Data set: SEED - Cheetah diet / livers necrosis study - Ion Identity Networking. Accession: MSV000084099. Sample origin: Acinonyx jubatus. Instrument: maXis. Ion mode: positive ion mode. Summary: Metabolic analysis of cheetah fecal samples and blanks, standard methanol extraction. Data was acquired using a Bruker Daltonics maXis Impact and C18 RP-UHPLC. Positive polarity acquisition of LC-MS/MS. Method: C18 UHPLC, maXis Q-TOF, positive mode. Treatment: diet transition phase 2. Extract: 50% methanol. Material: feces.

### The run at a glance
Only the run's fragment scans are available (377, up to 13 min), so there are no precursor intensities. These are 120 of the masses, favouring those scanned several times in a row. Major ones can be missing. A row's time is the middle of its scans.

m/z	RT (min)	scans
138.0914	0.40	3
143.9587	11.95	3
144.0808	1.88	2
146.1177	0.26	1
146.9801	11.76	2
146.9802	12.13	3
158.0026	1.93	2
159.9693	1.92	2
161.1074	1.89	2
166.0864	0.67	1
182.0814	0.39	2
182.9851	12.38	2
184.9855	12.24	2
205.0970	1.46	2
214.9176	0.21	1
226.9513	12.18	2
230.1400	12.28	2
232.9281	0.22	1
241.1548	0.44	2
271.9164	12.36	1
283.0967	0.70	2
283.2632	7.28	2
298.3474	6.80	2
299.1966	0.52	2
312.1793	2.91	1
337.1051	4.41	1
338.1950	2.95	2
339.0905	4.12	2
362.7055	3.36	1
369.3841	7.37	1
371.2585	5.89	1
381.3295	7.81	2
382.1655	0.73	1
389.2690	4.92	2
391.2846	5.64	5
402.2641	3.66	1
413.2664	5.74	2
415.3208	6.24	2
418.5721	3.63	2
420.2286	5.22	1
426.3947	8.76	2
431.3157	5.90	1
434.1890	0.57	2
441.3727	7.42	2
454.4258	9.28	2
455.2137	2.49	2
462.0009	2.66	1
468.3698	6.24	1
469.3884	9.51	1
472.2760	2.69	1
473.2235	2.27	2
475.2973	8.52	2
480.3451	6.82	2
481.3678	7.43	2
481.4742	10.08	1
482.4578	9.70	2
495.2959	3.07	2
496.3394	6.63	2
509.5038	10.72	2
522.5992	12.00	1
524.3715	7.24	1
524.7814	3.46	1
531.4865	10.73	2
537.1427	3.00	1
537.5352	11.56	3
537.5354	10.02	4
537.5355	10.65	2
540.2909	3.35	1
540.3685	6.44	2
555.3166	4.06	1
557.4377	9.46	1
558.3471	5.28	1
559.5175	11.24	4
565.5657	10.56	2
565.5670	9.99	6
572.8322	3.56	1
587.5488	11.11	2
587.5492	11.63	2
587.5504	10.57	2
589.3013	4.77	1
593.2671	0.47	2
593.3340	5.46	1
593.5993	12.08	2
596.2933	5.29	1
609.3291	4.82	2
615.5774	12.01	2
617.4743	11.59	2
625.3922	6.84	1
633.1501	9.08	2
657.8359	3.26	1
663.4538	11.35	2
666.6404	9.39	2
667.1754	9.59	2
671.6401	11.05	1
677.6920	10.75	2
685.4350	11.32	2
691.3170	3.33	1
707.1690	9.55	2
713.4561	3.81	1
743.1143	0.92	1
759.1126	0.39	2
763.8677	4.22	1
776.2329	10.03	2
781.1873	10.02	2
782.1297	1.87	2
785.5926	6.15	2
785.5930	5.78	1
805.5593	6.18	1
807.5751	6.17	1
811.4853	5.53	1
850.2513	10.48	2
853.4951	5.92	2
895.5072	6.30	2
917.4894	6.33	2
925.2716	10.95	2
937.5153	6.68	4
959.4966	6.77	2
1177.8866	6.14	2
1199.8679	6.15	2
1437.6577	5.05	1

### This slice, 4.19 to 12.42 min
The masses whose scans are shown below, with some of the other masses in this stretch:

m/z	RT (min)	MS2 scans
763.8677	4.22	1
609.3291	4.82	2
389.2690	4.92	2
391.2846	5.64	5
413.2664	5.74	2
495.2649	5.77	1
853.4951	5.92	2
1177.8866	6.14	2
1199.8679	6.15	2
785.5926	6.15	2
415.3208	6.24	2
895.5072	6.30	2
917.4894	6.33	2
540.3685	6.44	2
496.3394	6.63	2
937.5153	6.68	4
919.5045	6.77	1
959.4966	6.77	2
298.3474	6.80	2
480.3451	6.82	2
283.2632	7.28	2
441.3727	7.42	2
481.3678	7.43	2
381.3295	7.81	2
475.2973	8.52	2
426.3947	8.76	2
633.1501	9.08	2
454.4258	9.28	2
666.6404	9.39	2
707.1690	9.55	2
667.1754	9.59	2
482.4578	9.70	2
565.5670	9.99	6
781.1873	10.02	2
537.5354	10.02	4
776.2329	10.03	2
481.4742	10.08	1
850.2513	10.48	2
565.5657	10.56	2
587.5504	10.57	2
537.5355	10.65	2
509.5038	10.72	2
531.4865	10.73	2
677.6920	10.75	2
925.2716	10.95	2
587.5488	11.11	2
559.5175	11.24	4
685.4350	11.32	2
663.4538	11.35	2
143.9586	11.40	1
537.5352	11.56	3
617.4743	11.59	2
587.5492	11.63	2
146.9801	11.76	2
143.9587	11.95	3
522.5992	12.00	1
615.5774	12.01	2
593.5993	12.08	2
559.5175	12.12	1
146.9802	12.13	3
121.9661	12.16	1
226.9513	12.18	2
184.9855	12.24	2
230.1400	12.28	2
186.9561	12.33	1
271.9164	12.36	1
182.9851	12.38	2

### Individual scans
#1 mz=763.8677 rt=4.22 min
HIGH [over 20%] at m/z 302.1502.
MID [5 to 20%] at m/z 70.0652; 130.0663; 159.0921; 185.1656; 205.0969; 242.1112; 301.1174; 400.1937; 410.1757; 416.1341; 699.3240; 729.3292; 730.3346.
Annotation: Small ions: 159.0921 C10H11N2+, 70.0652 C4H8N+.

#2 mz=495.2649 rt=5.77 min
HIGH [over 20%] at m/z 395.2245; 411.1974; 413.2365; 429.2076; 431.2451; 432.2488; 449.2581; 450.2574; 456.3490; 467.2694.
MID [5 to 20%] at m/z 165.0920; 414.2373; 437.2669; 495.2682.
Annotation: Tentative formulas, best first: C24H39N4O5S+ 0.09. Neutral losses: CO to 467.2694, CH2O2 to 449.2581.

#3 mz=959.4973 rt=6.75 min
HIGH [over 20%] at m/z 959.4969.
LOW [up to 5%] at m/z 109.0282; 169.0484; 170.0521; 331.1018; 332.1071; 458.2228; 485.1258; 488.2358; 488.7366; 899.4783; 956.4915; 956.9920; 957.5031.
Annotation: Best ion formula, uncertain: C49H76NaO17+. This scan alone may not settle the call.

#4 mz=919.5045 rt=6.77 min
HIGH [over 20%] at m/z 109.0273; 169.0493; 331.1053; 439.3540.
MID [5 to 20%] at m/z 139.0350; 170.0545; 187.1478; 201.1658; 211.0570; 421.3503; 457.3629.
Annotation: Best ion formula, uncertain: C49H75O16+. This ion alone may not settle the call.

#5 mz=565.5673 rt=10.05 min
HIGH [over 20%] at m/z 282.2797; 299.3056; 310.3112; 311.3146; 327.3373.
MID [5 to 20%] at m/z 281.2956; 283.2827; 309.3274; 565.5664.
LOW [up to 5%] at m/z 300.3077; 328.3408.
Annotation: Likely N-[2-(hexadecanoylamino)ethyl]octadecanamide, CCCCCCCCCCCCCCCCCC(=O)NCCNC(=O)CCCCCCCCCCCCCCC or a close isomer (C36H72N2O2, [M+H]+). (p = 0.73). Class: Fatty Acyls.
Peak formulas, by exact mass: 565.5664 C36H73N2O2+ precursor; 327.3373 C20H43N2O+; 310.3112 C20H40NO+; 309.3274 C20H41N2+; 299.3056 C18H39N2O+; 282.2797 C18H36NO+; 281.2956 C18H37N2+

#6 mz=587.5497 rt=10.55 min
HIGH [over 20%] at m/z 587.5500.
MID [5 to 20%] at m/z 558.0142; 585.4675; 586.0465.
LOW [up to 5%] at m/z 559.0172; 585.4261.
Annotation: Ion formula C36H72N2NaO2+; adduct and structure open. This ion alone may not settle the call.

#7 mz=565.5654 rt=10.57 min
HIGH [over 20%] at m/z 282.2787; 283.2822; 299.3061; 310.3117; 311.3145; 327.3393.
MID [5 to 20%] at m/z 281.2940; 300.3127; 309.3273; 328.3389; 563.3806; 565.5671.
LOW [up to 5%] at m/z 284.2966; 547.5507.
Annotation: Likely N-[2-(hexadecanoylamino)ethyl]octadecanamide, CCCCCCCCCCCCCCCCCC(=O)NCCNC(=O)CCCCCCCCCCCCCCC or a close isomer (C36H72N2O2, [M+H]+). (p = 0.73). Class: Fatty Acyls.
Peak formulas, by exact mass: 565.5671 C36H73N2O2+ precursor; 310.3117 C20H40NO+; 309.3273 C20H41N2+; 299.3061 C18H39N2O+; 282.2787 C18H36NO+

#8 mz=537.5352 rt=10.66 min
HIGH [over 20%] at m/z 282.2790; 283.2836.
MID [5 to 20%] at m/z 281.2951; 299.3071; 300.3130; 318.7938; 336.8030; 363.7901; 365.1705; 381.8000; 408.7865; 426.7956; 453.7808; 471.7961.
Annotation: Tentatively N-[2-(hexadecanoylamino)ethyl]hexadecanamide, CCCCCCCCCCCCCCCC(=O)NCCNC(=O)CCCCCCCCCCCCCCC or a related isomer (C34H68N2O2, [M+H]+). (p = 0.65). Class: Fatty Acyls.
Peak formulas, by exact mass: 299.3071 C18H39N2O+; 282.2790 C18H36NO+; 281.2951 C18H37N2+

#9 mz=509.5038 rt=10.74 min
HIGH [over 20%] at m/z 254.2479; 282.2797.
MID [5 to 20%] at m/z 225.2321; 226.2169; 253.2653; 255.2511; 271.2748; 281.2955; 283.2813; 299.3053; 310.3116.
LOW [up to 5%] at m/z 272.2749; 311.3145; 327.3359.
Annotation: Tentatively N-[2-(tetradecanoylamino)ethyl]hexadecanamide, CCCCCCCCCCCCCCCC(=O)NCCNC(=O)CCCCCCCCCCCCC or a related isomer (C32H64N2O2, [M+H]+). (p = 0.50). Class: Fatty Acyls.
Peak formulas, by exact mass: 310.3116 C20H40NO+; 299.3053 C18H39N2O+; 282.2797 C18H36NO+; 281.2955 C18H37N2+; 271.2748 C16H35N2O+; 254.2479 C16H32NO+; 226.2169 C14H28NO+; 225.2321 C14H29N2+

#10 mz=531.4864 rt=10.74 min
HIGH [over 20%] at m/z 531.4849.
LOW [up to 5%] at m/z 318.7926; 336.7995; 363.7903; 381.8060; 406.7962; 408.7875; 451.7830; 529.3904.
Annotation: Appears at about the same time as scan 9, and the two masses fit one molecule, C32H64N2O2, as [M+H]+ there and [M+Na]+ here. The ion is then C32H64N2NaO2+.

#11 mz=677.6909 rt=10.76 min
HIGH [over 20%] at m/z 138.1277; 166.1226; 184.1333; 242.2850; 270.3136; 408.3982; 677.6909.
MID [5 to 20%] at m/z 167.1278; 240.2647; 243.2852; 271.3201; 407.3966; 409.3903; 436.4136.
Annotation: Small ions: 166.1226 C10H16NO+, 138.1277 C9H16N+.

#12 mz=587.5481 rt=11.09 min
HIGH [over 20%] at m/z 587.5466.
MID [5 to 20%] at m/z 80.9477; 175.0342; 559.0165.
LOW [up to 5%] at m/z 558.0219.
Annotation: Reads as inorganic or metal-containing ion. This scan alone may not settle the call. (p = 0.78)

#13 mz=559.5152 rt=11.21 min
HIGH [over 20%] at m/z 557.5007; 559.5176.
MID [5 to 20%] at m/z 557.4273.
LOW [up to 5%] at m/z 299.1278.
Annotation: Reads as inorganic or metal-containing ion. This scan alone may not settle the call. (p = 0.73)

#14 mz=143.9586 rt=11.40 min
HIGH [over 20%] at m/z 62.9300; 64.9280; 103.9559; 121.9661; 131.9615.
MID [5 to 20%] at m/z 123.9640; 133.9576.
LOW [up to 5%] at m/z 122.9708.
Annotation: Reads as inorganic or metal-containing ion. (p = 0.80)

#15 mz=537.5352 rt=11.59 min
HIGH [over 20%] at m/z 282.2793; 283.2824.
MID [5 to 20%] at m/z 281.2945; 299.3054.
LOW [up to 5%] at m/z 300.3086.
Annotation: Tentatively N-[2-(hexadecanoylamino)ethyl]hexadecanamide, CCCCCCCCCCCCCCCC(=O)NCCNC(=O)CCCCCCCCCCCCCCC or a related isomer (C34H68N2O2, [M+H]+). (p = 0.68). Class: Fatty Acyls.
Peak formulas, by exact mass: 299.3054 C18H39N2O+; 282.2793 C18H36NO+; 281.2945 C18H37N2+

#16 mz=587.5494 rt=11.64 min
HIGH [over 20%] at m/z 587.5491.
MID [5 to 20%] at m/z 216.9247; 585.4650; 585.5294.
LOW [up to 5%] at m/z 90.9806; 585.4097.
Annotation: Reads as inorganic or metal-containing ion. This scan alone may not settle the call. (p = 0.78)

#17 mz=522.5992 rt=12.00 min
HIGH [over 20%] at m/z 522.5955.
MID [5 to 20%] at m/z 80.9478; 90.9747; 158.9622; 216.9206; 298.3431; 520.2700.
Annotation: Reads as inorganic or metal-containing ion. (p = 0.80)

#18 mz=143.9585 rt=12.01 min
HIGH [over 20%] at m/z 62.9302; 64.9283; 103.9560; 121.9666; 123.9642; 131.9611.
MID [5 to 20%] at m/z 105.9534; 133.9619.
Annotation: Reads as inorganic or metal-containing ion. (p = 0.80)

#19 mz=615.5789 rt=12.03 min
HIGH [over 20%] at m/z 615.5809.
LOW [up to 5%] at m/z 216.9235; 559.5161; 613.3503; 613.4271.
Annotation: Reads as inorganic or metal-containing ion. This scan alone may not settle the call. (p = 0.78)

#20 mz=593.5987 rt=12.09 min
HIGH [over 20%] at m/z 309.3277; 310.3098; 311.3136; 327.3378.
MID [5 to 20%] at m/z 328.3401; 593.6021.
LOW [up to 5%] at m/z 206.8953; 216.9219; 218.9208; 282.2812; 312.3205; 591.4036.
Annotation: Best ion formula, uncertain: C38H77N2O2+. This spectrum alone may not be enough to confirm it. (p = 0.83).
Peak formulas, by exact mass: 593.6021 C38H77N2O2+ precursor; 327.3378 C20H43N2O+; 310.3098 C20H40NO+; 309.3277 C20H41N2+
Ranked candidates for C38H76N2O2 [M+H]+: CCCCCCCCCCCCCCCCCC(=O)NCCNC(=O)CCCCCCCCCCCCCCCCC 0.52; N-(2-aminoethyl)-N-octadecanoyloctadecanamide, CCCCCCCCCCCCCCCCCC(=O)N(CCN)C(=O)CCCCCCCCCCCCCCCCC 0.03; other 0.45

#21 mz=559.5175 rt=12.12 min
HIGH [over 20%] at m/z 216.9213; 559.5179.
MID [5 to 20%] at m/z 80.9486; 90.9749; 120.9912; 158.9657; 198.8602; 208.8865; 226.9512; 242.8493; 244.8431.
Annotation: Reads as inorganic or metal-containing ion. (p = 0.65)

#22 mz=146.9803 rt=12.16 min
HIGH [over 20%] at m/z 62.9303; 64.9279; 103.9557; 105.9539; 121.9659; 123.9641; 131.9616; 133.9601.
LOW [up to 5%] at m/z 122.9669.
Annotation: Reads as inorganic or metal-containing ion. (p = 0.80)

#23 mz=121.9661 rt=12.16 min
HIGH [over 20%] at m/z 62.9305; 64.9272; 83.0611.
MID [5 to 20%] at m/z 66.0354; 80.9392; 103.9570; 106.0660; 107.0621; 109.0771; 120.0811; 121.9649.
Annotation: Reads as inorganic or metal-containing ion. (p = 0.80)

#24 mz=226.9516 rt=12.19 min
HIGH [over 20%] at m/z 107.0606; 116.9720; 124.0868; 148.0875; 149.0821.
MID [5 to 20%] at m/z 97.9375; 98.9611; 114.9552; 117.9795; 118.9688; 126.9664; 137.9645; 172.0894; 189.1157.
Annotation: Reads as salt cluster ion. This scan alone may not settle the call. (p = 0.78)

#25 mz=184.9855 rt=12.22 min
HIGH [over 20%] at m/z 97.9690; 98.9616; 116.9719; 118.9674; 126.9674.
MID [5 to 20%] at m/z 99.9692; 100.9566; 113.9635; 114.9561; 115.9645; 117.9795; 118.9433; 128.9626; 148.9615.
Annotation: Reads as inorganic or metal-containing ion. (p = 0.80)

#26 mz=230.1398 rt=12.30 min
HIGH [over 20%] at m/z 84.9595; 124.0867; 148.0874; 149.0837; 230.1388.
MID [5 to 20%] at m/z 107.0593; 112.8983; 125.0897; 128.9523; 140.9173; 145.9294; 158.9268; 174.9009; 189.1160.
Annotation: Best ion formula, uncertain: C12H16N5+. This scan alone may not settle the call.

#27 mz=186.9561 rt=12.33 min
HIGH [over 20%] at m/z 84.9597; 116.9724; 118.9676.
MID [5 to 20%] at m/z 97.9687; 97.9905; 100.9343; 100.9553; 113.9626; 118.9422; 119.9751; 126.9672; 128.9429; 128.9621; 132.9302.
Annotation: Reads as inorganic or metal-containing ion. (p = 0.80)

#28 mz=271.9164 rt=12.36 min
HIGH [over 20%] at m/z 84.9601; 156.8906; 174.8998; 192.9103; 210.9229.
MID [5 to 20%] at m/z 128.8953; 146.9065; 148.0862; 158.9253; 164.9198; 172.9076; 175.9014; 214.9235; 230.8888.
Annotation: Reads as inorganic or metal-containing ion. (p = 0.80)

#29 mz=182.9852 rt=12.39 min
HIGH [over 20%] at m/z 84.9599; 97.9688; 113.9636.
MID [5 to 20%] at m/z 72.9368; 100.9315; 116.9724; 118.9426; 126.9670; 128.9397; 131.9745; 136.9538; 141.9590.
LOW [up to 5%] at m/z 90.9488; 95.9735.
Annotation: Reads as inorganic or metal-containing ion. (p = 0.80)

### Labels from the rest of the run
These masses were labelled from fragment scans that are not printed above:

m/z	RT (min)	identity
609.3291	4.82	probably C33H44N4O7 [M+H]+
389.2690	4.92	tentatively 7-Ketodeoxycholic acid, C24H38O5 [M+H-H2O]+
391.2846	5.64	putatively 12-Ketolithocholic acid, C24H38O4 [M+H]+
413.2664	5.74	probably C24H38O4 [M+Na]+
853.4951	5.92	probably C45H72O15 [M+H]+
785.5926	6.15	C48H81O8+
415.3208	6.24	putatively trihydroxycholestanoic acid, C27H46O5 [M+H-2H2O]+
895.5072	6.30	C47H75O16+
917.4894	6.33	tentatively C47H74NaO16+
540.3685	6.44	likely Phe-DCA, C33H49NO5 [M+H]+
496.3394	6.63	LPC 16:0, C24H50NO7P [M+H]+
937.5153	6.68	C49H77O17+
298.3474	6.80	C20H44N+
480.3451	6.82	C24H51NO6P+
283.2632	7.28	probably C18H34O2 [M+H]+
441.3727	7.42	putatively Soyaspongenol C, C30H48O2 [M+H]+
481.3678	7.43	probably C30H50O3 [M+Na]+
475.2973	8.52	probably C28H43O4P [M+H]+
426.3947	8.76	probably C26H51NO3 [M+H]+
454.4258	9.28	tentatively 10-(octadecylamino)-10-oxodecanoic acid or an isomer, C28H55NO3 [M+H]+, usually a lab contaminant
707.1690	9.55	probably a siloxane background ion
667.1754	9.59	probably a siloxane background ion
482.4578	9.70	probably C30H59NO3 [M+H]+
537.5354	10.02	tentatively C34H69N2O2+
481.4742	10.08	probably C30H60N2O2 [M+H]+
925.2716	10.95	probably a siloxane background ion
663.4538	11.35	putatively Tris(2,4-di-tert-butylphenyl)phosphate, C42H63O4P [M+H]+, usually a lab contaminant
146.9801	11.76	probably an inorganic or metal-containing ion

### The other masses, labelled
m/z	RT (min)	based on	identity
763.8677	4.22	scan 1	unassigned
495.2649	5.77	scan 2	unassigned
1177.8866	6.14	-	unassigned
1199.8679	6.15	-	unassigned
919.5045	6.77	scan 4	tentatively C49H75O16+
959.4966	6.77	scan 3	tentatively C49H76NaO17+
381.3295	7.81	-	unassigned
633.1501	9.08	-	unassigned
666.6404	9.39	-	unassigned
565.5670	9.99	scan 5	likely N-[2-(hexadecanoylamino)ethyl]octadecanamide or an isomer, C36H72N2O2 [M+H]+, usually a lab contaminant
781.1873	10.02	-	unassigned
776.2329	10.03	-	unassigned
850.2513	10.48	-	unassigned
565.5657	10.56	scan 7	likely N-[2-(hexadecanoylamino)ethyl]octadecanamide or an isomer, C36H72N2O2 [M+H]+, usually a lab contaminant
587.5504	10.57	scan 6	probably C36H72N2NaO2+
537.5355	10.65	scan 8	tentatively N-[2-(hexadecanoylamino)ethyl]hexadecanamide or an isomer, C34H68N2O2 [M+H]+, usually a lab contaminant
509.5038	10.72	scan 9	tentatively N-[2-(tetradecanoylamino)ethyl]hexadecanamide or an isomer, C32H64N2O2 [M+H]+, usually a lab contaminant
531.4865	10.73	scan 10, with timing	probably [M+Na]+ of the molecule that gives 509.5038 (C32H64N2O2), usually a lab contaminant
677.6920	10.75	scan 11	unassigned
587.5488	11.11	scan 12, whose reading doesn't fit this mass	unassigned
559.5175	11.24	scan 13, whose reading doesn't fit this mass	unassigned
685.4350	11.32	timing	probably [M+Na]+ of the molecule that gives 663.4538 (putatively Tris(2,4-di-tert-butylphenyl)phosphate), usually a lab contaminant
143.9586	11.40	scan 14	probably an inorganic or metal-containing ion
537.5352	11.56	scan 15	tentatively N-[2-(hexadecanoylamino)ethyl]hexadecanamide or an isomer, C34H68N2O2 [M+H]+, usually a lab contaminant
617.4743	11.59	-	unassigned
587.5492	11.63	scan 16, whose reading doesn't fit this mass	unassigned
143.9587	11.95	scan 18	probably an inorganic or metal-containing ion
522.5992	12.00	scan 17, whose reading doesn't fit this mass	unassigned
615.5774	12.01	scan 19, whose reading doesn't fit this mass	unassigned
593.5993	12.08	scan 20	tentatively C38H77N2O2+
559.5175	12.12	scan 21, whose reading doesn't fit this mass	unassigned
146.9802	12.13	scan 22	probably an inorganic or metal-containing ion
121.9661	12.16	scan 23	probably an inorganic or metal-containing ion
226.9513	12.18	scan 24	probably a salt cluster ion
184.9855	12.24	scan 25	probably an inorganic or metal-containing ion
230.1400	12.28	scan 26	tentatively C12H16N5+
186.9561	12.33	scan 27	probably an inorganic or metal-containing ion
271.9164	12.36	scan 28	probably an inorganic or metal-containing ion
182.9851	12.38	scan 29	probably an inorganic or metal-containing ion

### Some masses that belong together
- At 10.72 min, 2 masses probably come from one molecule, tentatively N-[2-(tetradecanoylamino)ethyl]hexadecanamide or an isomer (C32H64N2O2), usually a lab contaminant: 509.5038 [M+H]+ and 531.4865 [M+Na]+.
- At 11.35 min, 2 masses probably come from one molecule, putatively Tris(2,4-di-tert-butylphenyl)phosphate (C42H63O4P), usually a lab contaminant: 663.4538 [M+H]+ and 685.4350 [M+Na]+.